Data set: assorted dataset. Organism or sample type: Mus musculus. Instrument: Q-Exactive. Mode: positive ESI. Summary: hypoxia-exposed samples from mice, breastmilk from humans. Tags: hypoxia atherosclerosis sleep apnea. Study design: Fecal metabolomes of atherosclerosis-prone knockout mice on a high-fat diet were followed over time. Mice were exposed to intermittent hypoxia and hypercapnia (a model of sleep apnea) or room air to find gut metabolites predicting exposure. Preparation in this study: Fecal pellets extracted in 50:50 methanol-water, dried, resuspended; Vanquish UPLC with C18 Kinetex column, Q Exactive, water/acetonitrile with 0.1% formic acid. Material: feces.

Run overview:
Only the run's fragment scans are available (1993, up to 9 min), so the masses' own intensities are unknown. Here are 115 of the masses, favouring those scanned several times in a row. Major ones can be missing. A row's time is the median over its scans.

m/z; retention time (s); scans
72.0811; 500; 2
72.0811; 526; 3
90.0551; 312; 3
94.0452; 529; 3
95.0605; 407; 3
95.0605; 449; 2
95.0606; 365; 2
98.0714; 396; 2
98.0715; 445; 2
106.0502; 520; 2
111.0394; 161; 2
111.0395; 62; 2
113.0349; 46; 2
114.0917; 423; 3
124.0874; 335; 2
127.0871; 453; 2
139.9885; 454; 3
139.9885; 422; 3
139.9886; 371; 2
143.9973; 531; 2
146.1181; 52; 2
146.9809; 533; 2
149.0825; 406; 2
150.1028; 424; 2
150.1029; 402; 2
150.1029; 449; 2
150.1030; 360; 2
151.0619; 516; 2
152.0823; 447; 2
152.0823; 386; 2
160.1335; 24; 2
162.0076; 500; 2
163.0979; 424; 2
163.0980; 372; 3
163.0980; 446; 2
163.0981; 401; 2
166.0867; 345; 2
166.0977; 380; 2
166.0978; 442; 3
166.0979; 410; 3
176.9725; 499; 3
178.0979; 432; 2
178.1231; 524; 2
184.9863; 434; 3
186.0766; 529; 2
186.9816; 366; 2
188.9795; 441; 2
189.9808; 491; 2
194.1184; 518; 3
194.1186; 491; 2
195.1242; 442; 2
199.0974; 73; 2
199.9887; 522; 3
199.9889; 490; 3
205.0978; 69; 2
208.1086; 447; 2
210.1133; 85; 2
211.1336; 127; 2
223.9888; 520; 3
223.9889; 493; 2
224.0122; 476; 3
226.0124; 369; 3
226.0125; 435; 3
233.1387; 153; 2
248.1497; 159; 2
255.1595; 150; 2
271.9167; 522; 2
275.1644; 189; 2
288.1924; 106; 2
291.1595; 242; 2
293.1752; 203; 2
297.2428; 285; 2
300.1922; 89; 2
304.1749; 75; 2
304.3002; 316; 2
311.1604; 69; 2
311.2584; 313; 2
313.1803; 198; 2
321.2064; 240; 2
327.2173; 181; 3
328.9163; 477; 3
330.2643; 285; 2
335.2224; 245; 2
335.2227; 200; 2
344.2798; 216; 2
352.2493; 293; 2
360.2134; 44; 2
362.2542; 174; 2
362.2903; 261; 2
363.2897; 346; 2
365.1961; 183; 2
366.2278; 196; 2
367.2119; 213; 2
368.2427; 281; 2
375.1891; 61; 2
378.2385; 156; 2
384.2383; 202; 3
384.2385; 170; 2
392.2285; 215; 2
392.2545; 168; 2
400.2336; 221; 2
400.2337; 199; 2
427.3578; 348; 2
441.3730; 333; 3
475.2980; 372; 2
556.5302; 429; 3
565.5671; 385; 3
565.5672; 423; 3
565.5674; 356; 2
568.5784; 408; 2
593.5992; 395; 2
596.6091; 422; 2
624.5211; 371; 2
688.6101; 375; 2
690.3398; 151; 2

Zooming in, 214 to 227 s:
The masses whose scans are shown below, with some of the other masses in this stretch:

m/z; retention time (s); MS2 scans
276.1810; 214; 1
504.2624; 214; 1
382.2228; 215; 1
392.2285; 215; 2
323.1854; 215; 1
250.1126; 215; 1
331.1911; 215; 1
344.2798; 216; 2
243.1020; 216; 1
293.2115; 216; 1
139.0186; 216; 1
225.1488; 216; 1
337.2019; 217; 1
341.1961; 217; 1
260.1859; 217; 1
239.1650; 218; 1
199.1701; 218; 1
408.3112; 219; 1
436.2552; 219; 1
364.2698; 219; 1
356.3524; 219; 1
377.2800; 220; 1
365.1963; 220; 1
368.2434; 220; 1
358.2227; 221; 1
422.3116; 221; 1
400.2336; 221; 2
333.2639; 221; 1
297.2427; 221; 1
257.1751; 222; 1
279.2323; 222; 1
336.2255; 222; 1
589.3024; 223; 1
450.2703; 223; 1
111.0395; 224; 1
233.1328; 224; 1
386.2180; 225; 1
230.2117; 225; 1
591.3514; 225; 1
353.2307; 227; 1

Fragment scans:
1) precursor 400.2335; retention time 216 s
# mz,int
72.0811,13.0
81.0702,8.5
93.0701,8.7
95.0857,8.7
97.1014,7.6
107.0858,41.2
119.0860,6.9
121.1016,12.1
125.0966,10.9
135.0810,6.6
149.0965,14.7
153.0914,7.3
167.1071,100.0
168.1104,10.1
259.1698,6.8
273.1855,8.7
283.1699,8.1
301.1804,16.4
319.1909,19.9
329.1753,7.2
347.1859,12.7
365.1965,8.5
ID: Likely formula C20H30O7 ([M+NH4]+, ion C20H34NO7+).
Peak formulas, by exact mass: 365.1965 C20H29O6+ loss of H2O + NH3; 347.1859 C20H27O5+ loss of 2 H2O + NH3; 329.1753 C20H25O4+; 319.1909 C19H27O4+; 301.1804 C19H25O3+; 283.1699 C19H23O2+; 273.1855 C18H25O2+; 259.1698 C17H23O2+; 167.1071 C10H15O2+; 153.0914 C9H13O2+; 149.0965 C10H13O+; 135.0810 C9H11O+; 125.0966 C8H13O+; 119.0860 C9H11+; 107.0858 C8H11+; 97.1014 C7H13+; 95.0857 C7H11+; 93.0701 C7H9+; 81.0702 C6H9+

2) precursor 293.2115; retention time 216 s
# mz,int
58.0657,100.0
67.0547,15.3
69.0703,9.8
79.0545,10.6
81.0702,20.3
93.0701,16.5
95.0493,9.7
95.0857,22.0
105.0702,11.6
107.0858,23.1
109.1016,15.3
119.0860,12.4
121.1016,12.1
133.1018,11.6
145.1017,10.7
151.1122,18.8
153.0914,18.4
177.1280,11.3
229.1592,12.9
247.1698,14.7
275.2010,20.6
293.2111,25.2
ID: Ion formula C18H29O3+; adduct and structure open. Class: Fatty Acyls.
Peak formulas, by exact mass: 293.2111 C18H29O3+ precursor; 275.2010 C18H27O2+ loss of H2O; 247.1698 C16H23O2+ loss of C2H6O; 229.1592 C16H21O+; 177.1280 C12H17O+; 153.0914 C9H13O2+; 151.1122 C10H15O+; 145.1017 C11H13+; 119.0860 C9H11+; 109.1016 C8H13+; 107.0858 C8H11+; 105.0702 C8H9+; 95.0857 C7H11+; 95.0493 C6H7O+; 93.0701 C7H9+; 81.0702 C6H9+; 79.0545 C6H7+; 69.0703 C5H9+; 67.0547 C5H7+

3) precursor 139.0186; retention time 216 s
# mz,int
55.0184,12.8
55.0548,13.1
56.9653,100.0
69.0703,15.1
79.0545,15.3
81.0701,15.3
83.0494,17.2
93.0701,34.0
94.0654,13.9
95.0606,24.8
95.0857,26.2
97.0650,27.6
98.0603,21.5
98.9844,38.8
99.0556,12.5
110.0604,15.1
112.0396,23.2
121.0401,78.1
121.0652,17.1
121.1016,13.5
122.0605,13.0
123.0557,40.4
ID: Not annotated.

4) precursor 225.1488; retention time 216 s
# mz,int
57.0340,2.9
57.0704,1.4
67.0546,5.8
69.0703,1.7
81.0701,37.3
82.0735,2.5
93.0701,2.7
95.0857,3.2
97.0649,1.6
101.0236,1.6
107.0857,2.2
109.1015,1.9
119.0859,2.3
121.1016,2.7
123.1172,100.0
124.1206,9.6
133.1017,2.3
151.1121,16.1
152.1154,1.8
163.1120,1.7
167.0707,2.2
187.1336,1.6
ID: Ion formula C13H21O3+; adduct and structure open.
Peak formulas, by exact mass: 151.1121 C10H15O+ loss of C3H6O2; 123.1172 C9H15+; 81.0701 C6H9+; 67.0546 C5H7+

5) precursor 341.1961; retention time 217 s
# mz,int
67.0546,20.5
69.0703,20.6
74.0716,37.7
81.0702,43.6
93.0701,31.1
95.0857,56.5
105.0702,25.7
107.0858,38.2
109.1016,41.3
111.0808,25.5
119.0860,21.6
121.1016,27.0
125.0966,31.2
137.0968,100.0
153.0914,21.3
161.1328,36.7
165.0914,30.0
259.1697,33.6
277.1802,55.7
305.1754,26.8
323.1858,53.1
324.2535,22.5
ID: Ion formula probably C18H29O6+.
Peak formulas, by exact mass: 323.1858 C18H27O5+ loss of H2O; 305.1754 C18H25O4+ loss of 2 H2O; 277.1802 C17H25O3+ loss of CH2O2 + H2O; 259.1697 C17H23O2+; 165.0914 C10H13O2+; 161.1328 C12H17+; 153.0914 C9H13O2+; 137.0968 C9H13O+; 125.0966 C8H13O+; 119.0860 C9H11+; 111.0808 C7H11O+; 109.1016 C8H13+; 107.0858 C8H11+; 105.0702 C8H9+; 95.0857 C7H11+; 93.0701 C7H9+; 81.0702 C6H9+; 69.0703 C5H9+; 67.0546 C5H7+

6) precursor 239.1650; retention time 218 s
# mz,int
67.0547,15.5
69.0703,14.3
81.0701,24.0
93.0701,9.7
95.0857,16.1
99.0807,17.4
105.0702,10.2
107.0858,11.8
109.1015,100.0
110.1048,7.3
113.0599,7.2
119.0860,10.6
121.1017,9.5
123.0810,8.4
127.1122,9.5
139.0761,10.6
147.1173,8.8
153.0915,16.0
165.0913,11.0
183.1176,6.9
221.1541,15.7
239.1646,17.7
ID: Ion formula C14H23O3+; adduct and structure open.
Peak formulas, by exact mass: 239.1646 C14H23O3+ precursor; 221.1541 C14H21O2+ loss of H2O; 165.0913 C10H13O2+ loss of C4H10O; 153.0915 C9H13O2+ loss of C5H10O; 147.1173 C11H15+ loss of C3H8O3; 139.0761 C8H11O2+; 127.1122 C8H15O+; 123.0810 C8H11O+; 119.0860 C9H11+; 113.0599 C6H9O2+; 109.1015 C8H13+; 107.0858 C8H11+; 105.0702 C8H9+; 99.0807 C6H11O+; 95.0857 C7H11+; 93.0701 C7H9+; 81.0701 C6H9+; 69.0703 C5H9+; 67.0547 C5H7+

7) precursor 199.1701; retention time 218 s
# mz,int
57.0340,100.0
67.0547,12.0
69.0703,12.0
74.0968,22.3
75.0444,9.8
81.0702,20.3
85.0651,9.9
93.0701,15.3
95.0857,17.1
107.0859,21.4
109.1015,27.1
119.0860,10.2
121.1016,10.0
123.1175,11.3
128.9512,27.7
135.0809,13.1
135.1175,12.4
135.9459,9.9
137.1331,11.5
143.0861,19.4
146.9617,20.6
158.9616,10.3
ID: Likely formula C12H22O2 ([M+H]+, ion C12H23O2+).
Peak formulas, by exact mass: 137.1331 C10H17+ loss of C2H6O2; 135.1175 C10H15+; 123.1175 C9H15+ loss of C3H8O2; 119.0860 C9H11+; 109.1015 C8H13+ loss of C4H10O2; 107.0859 C8H11+; 95.0857 C7H11+; 93.0701 C7H9+; 85.0651 C5H9O+; 81.0702 C6H9+; 75.0444 C3H7O2+; 69.0703 C5H9+; 67.0547 C5H7+; 57.0340 C3H5O+

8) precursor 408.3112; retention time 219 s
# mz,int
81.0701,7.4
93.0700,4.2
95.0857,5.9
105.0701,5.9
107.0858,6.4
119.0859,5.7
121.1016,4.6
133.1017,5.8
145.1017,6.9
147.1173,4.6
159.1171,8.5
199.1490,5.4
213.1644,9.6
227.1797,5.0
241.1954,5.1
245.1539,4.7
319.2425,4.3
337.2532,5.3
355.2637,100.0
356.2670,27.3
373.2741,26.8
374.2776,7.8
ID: [M+NH4]+ of C24H38O4; a weak lead is 7alpha-hydroxy-3-oxo-5beta-cholan-24-oate, CC(CCC(=O)O)C1CCC2C3C(O)CC4CC(=O)CCC4(C)C3CCC12C or something close to it. Class: Steroids and steroid derivatives.
Peak formulas, by exact mass: 373.2741 C24H37O3+ loss of H2O + NH3; 355.2637 C24H35O2+ loss of 2 H2O + NH3; 337.2532 C24H33O+; 319.2425 C24H31+; 213.1644 C16H21+; 199.1490 C15H19+; 159.1171 C12H15+; 147.1173 C11H15+; 145.1017 C11H13+; 119.0859 C9H11+; 107.0858 C8H11+; 105.0701 C8H9+; 95.0857 C7H11+; 93.0700 C7H9+; 81.0701 C6H9+

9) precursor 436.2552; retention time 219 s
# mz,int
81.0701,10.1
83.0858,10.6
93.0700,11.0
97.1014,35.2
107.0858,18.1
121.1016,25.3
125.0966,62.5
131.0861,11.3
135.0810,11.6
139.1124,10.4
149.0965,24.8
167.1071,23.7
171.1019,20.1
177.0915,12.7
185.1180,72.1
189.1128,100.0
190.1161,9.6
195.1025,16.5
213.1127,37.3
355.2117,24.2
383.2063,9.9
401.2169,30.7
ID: Likely formula C20H34O9 ([M+NH4]+, ion C20H38NO9+).
Peak formulas, by exact mass: 401.2169 C20H33O8+ loss of H2O + NH3; 383.2063 C20H31O7+ loss of 2 H2O + NH3; 355.2117 C19H31O6+; 213.1127 C11H17O4+; 195.1025 C11H15O3+; 189.1128 C9H17O4+; 185.1180 C10H17O3+; 177.0915 C11H13O2+; 171.1019 C9H15O3+; 167.1071 C10H15O2+; 149.0965 C10H13O+; 139.1124 C9H15O+; 135.0810 C9H11O+; 131.0861 C10H11+; 125.0966 C8H13O+; 107.0858 C8H11+; 97.1014 C7H13+; 93.0700 C7H9+; 83.0858 C6H11+; 81.0701 C6H9+

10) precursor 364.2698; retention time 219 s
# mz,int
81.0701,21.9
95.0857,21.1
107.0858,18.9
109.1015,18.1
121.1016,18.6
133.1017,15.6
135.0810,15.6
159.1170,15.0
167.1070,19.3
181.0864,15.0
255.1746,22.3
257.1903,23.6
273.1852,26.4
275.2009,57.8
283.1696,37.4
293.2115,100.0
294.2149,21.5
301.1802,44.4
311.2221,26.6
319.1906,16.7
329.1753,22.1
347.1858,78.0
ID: Ion formula probably C18H38NO6+.
Chance of each structure for C18H34O6 [M+NH4]+: Phloionic acid, O=C(O)CCCCCCCC(O)C(O)CCCCCCCC(=O)O (0.14); CCCCCC(O)C(O)C1OC1C(O)CCCCCCCC(=O)O (0.08); CCCCCCC(O)C1C(O)CC(O)C1CCCCOCC(=O)O (0.03); not listed (0.75)
Peak formulas, by exact mass: 311.2221 C18H31O4+ loss of 2 H2O + NH3; 293.2115 C18H29O3+; 275.2009 C18H27O2+; 181.0864 C10H13O3+; 167.1070 C10H15O2+; 159.1170 C12H15+; 135.0810 C9H11O+; 109.1015 C8H13+; 107.0858 C8H11+; 95.0857 C7H11+; 81.0701 C6H9+

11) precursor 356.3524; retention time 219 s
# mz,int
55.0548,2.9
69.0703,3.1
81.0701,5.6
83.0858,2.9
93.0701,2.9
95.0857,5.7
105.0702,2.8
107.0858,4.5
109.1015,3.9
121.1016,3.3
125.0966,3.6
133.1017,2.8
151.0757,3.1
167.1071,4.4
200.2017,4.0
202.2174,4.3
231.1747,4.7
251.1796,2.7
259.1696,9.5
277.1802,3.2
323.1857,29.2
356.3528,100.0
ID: Ion formula probably C22H46NO2+. A better scan would help confirm this.

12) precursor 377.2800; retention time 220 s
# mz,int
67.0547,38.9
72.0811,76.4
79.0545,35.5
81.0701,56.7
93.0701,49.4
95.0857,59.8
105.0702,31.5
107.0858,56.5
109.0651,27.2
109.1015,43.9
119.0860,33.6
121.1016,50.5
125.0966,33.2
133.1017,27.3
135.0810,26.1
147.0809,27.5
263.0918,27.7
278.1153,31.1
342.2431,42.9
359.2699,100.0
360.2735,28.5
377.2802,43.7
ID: Ion formula probably C22H37N2O3+.
Chance of each structure for C22H36N2O3 [M+H]+: CC(=NO)C1CCC2C3CCC4CC(=NO)CCC4(C)C3C(C)(O)CC12C (0.14); not listed (0.86)
Peak formulas, by exact mass: 377.2802 C22H37N2O3+ precursor; 359.2699 C22H35N2O2+ loss of H2O; 342.2431 C22H32NO2+ loss of H2O + NH3; 147.0809 C10H11O+; 135.0810 C9H11O+; 125.0966 C8H13O+; 119.0860 C9H11+; 109.1015 C8H13+; 109.0651 C7H9O+; 107.0858 C8H11+; 105.0702 C8H9+; 95.0857 C7H11+; 93.0701 C7H9+; 81.0701 C6H9+; 79.0545 C6H7+; 72.0811 C4H10N+; 67.0547 C5H7+

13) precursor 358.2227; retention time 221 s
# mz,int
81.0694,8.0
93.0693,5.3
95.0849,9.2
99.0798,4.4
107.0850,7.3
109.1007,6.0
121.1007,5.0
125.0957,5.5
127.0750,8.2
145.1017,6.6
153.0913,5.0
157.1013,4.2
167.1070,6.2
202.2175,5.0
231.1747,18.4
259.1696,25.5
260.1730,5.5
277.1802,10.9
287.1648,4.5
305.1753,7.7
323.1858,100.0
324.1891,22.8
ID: Likely formula C18H28O6 ([M+NH4]+, ion C18H32NO6+).
Peak formulas, by exact mass: 323.1858 C18H27O5+ loss of H2O + NH3; 305.1753 C18H25O4+ loss of 2 H2O + NH3; 287.1648 C18H23O3+; 277.1802 C17H25O3+; 259.1696 C17H23O2+; 231.1747 C16H23O+; 202.2175 C12H28NO+; 167.1070 C10H15O2+; 157.1013 C12H13+; 153.0913 C9H13O2+; 145.1017 C11H13+; 127.0750 C7H11O2+; 125.0957 C8H13O+; 109.1007 C8H13+; 107.0850 C8H11+; 99.0798 C6H11O+; 95.0849 C7H11+; 93.0693 C7H9+; 81.0694 C6H9+

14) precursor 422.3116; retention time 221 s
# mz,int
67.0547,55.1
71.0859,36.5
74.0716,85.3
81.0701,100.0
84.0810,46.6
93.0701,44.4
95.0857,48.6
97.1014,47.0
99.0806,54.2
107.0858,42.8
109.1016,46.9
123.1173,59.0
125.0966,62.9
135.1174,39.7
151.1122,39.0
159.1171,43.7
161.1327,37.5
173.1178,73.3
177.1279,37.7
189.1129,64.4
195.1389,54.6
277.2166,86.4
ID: Ion formula C21H44NO7+; adduct and structure open. Class: Fatty Acyls.
Peak formulas, by exact mass: 277.2166 C18H29O2+; 195.1389 C12H19O2+; 189.1129 C9H17O4+; 177.1279 C12H17O+; 173.1178 C9H17O3+; 161.1327 C12H17+; 159.1171 C12H15+; 151.1122 C10H15O+; 135.1174 C10H15+; 125.0966 C8H13O+; 123.1173 C9H15+; 109.1016 C8H13+; 107.0858 C8H11+; 99.0806 C6H11O+; 97.1014 C7H13+; 95.0857 C7H11+; 93.0701 C7H9+; 81.0701 C6H9+; 71.0859 C5H11+; 67.0547 C5H7+

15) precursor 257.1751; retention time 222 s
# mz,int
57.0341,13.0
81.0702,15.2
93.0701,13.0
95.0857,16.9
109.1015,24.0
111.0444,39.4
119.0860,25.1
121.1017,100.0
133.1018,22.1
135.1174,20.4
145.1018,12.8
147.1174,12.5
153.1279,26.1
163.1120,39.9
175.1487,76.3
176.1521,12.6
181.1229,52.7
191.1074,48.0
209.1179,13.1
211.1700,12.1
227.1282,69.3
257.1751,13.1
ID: Ion formula C14H25O4+; adduct and structure open.
Peak formulas, by exact mass: 257.1751 C14H25O4+ precursor; 227.1282 C12H19O4+ loss of C2H6; 211.1700 C13H23O2+ loss of CH2O2; 209.1179 C12H17O3+; 191.1074 C12H15O2+; 181.1229 C11H17O2+ loss of C3H8O2; 175.1487 C13H19+; 163.1120 C11H15O+; 153.1279 C10H17O+; 147.1174 C11H15+; 145.1018 C11H13+; 135.1174 C10H15+; 119.0860 C9H11+; 111.0444 C6H7O2+; 109.1015 C8H13+; 95.0857 C7H11+; 93.0701 C7H9+; 81.0702 C6H9+; 57.0341 C3H5O+

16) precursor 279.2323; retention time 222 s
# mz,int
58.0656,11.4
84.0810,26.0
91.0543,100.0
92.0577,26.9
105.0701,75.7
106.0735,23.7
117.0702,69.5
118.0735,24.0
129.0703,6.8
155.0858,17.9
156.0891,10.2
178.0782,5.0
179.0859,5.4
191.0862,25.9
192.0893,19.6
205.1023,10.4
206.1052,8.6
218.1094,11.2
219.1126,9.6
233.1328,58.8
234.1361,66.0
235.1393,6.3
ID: Fragments with one fitting formula: 105.0701 C8H9+, 91.0543 C7H7+, 58.0656 C3H8N+. Often a marker: 91.0543 (benzyl or tropylium); isomers are possible.

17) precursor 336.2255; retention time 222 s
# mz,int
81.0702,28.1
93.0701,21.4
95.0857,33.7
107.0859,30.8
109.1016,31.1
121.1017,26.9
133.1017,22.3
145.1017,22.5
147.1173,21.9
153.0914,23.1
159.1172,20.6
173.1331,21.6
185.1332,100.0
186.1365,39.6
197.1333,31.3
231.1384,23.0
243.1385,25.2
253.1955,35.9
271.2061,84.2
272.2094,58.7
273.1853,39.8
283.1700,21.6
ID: Ion formula C20H31O4+; adduct and structure open. The selected precursor is its M+1 isotope peak.

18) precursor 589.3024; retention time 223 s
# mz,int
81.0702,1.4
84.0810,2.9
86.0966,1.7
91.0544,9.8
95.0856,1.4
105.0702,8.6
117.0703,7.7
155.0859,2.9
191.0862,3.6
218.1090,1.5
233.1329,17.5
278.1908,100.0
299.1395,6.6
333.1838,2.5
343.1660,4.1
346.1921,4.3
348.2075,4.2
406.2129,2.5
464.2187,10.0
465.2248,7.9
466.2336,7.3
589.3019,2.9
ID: Likely formula C33H40N4O6 ([M+H]+, ion C33H41N4O6+). Class: Tetrapyrroles and derivatives. A better scan would help confirm this.
Peak formulas, by exact mass: 589.3019 C33H41N4O6+ precursor; 466.2336 C26H32N3O5+; 464.2187 C26H30N3O5+; 348.2075 C22H26N3O+; 346.1921 C22H24N3O+; 343.1660 C19H23N2O4+; 299.1395 C17H19N2O3+; 278.1908 C20H24N+; 233.1329 C18H17+; 117.0703 C9H9+; 105.0702 C8H9+; 91.0544 C7H7+

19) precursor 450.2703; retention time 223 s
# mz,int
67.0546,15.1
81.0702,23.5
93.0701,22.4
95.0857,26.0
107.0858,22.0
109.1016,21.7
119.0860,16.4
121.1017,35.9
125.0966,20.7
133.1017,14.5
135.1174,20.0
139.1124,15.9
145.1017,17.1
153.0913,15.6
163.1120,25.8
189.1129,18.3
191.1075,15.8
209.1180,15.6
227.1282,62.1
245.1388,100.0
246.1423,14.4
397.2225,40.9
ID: Likely formula C21H36O9 ([M+NH4]+, ion C21H40NO9+).
Peak formulas, by exact mass: 397.2225 C21H33O7+ loss of 2 H2O + NH3; 245.1388 C12H21O5+; 227.1282 C12H19O4+; 209.1180 C12H17O3+; 191.1075 C12H15O2+; 189.1129 C9H17O4+; 163.1120 C11H15O+; 153.0913 C9H13O2+; 145.1017 C11H13+; 139.1124 C9H15O+; 135.1174 C10H15+; 125.0966 C8H13O+; 119.0860 C9H11+; 109.1016 C8H13+; 107.0858 C8H11+; 95.0857 C7H11+; 93.0701 C7H9+; 81.0702 C6H9+; 67.0546 C5H7+

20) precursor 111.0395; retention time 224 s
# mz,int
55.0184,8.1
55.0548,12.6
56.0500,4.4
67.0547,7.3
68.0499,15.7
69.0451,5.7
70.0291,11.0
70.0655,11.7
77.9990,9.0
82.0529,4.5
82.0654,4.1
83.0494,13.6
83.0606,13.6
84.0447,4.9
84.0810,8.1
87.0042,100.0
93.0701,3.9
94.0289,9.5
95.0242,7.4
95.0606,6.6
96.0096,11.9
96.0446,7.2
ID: Unknown.

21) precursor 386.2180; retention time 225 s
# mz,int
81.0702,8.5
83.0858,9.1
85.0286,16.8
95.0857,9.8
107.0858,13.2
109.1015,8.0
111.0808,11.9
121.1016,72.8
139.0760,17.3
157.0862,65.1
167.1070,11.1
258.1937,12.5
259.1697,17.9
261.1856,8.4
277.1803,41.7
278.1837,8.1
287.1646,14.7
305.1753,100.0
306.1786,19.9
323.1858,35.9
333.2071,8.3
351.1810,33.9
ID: Likely formula C19H28O7 ([M+NH4]+, ion C19H32NO7+).
Peak formulas, by exact mass: 351.1810 C19H27O6+ loss of H2O + NH3; 323.1858 C18H27O5+ loss of CH5NO2; 305.1753 C18H25O4+; 287.1646 C18H23O3+; 277.1803 C17H25O3+; 261.1856 C17H25O2+; 259.1697 C17H23O2+; 167.1070 C10H15O2+; 157.0862 C8H13O3+; 139.0760 C8H11O2+; 111.0808 C7H11O+; 109.1015 C8H13+; 107.0858 C8H11+; 95.0857 C7H11+; 85.0286 C4H5O2+; 83.0858 C6H11+; 81.0702 C6H9+

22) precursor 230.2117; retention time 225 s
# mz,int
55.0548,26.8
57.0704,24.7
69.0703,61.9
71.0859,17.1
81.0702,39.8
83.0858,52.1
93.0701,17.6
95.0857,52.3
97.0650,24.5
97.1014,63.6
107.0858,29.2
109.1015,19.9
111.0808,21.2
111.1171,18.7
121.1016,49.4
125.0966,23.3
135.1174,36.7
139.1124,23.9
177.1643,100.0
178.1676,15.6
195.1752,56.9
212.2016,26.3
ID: Ion formula C13H28NO2+; adduct and structure open. Class: Fatty Acyls.
Peak formulas, by exact mass: 212.2016 C13H26NO+ loss of H2O; 195.1752 C13H23O+ loss of H2O + NH3; 177.1643 C13H21+ loss of 2 H2O + NH3; 135.1174 C10H15+; 125.0966 C8H13O+; 111.1171 C8H15+; 111.0808 C7H11O+; 109.1015 C8H13+; 107.0858 C8H11+; 97.1014 C7H13+; 97.0650 C6H9O+; 95.0857 C7H11+; 93.0701 C7H9+; 83.0858 C6H11+; 81.0702 C6H9+; 71.0859 C5H11+; 69.0703 C5H9+; 57.0704 C4H9+; 55.0548 C4H7+

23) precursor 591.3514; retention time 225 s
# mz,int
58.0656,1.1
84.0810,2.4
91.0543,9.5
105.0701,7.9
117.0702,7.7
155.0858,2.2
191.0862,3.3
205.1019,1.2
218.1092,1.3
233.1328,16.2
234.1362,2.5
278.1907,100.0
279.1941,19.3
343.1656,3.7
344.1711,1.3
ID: Fragments with one fitting formula: 117.0702 C9H9+, 105.0701 C8H9+, 91.0543 C7H7+.

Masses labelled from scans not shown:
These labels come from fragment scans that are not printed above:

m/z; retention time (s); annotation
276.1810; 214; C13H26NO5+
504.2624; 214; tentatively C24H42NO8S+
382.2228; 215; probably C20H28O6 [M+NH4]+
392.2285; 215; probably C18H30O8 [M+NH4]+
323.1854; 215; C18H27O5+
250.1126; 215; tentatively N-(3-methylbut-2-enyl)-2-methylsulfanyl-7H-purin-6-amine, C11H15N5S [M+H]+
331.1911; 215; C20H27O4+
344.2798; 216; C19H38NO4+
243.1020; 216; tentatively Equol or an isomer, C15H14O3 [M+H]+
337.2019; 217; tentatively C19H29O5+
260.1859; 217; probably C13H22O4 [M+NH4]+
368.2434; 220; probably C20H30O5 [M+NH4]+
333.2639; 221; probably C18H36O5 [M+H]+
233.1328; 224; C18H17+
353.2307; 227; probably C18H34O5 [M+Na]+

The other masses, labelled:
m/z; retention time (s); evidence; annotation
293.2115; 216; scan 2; C18H29O3+
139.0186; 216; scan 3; no label
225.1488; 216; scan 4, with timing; probably [M+H-H2O]+ of the molecule that gives 260.1859 (C13H22O4)
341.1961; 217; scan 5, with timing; probably [M+H]+ of the molecule that gives 358.2227 (C18H28O6)
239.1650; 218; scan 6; C14H23O3+
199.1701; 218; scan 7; probably C12H22O2 [M+H]+
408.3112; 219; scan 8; tentatively 7alpha-hydroxy-3-oxo-5beta-cholan-24-oate or an isomer, C24H38O4 [M+NH4]+
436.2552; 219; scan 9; probably C20H34O9 [M+NH4]+
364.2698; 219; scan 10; tentatively C18H38NO6+
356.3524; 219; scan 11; tentatively C22H46NO2+
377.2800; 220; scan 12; tentatively C22H37N2O3+
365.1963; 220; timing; probably [M+H-H2O]+ of the molecule that gives 400.2336 (C20H30O7)
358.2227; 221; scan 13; probably C18H28O6 [M+NH4]+
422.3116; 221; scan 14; C21H44NO7+
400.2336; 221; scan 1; probably C20H30O7 [M+NH4]+
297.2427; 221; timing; probably [M+H-2H2O]+ of the molecule that gives 333.2639 (C18H36O5)
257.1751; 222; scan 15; C14H25O4+
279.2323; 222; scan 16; no label
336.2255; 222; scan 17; perhaps an isotope peak of C20H31O4+
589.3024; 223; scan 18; probably C33H40N4O6 [M+H]+
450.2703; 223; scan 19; probably C21H36O9 [M+NH4]+
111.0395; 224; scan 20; no label
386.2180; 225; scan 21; probably C19H28O7 [M+NH4]+
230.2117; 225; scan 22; C13H28NO2+
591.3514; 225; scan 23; no label

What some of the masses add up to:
- At 217 s, 2 masses probably come from one molecule, C13H22O4: 260.1859 [M+NH4]+ and 225.1488 [M+H-H2O]+.
- At 221 s, 2 masses probably come from one molecule, C18H28O6: 358.2227 [M+NH4]+ and 341.1961 [M+H]+.
- At 221 s, 2 masses probably come from one molecule, C20H30O7: 400.2336 [M+NH4]+ and 365.1963 [M+H-H2O]+.
- At 221 s, 2 masses probably come from one molecule, C18H36O5: 333.2639 [M+H]+ and 297.2427 [M+H-2H2O]+.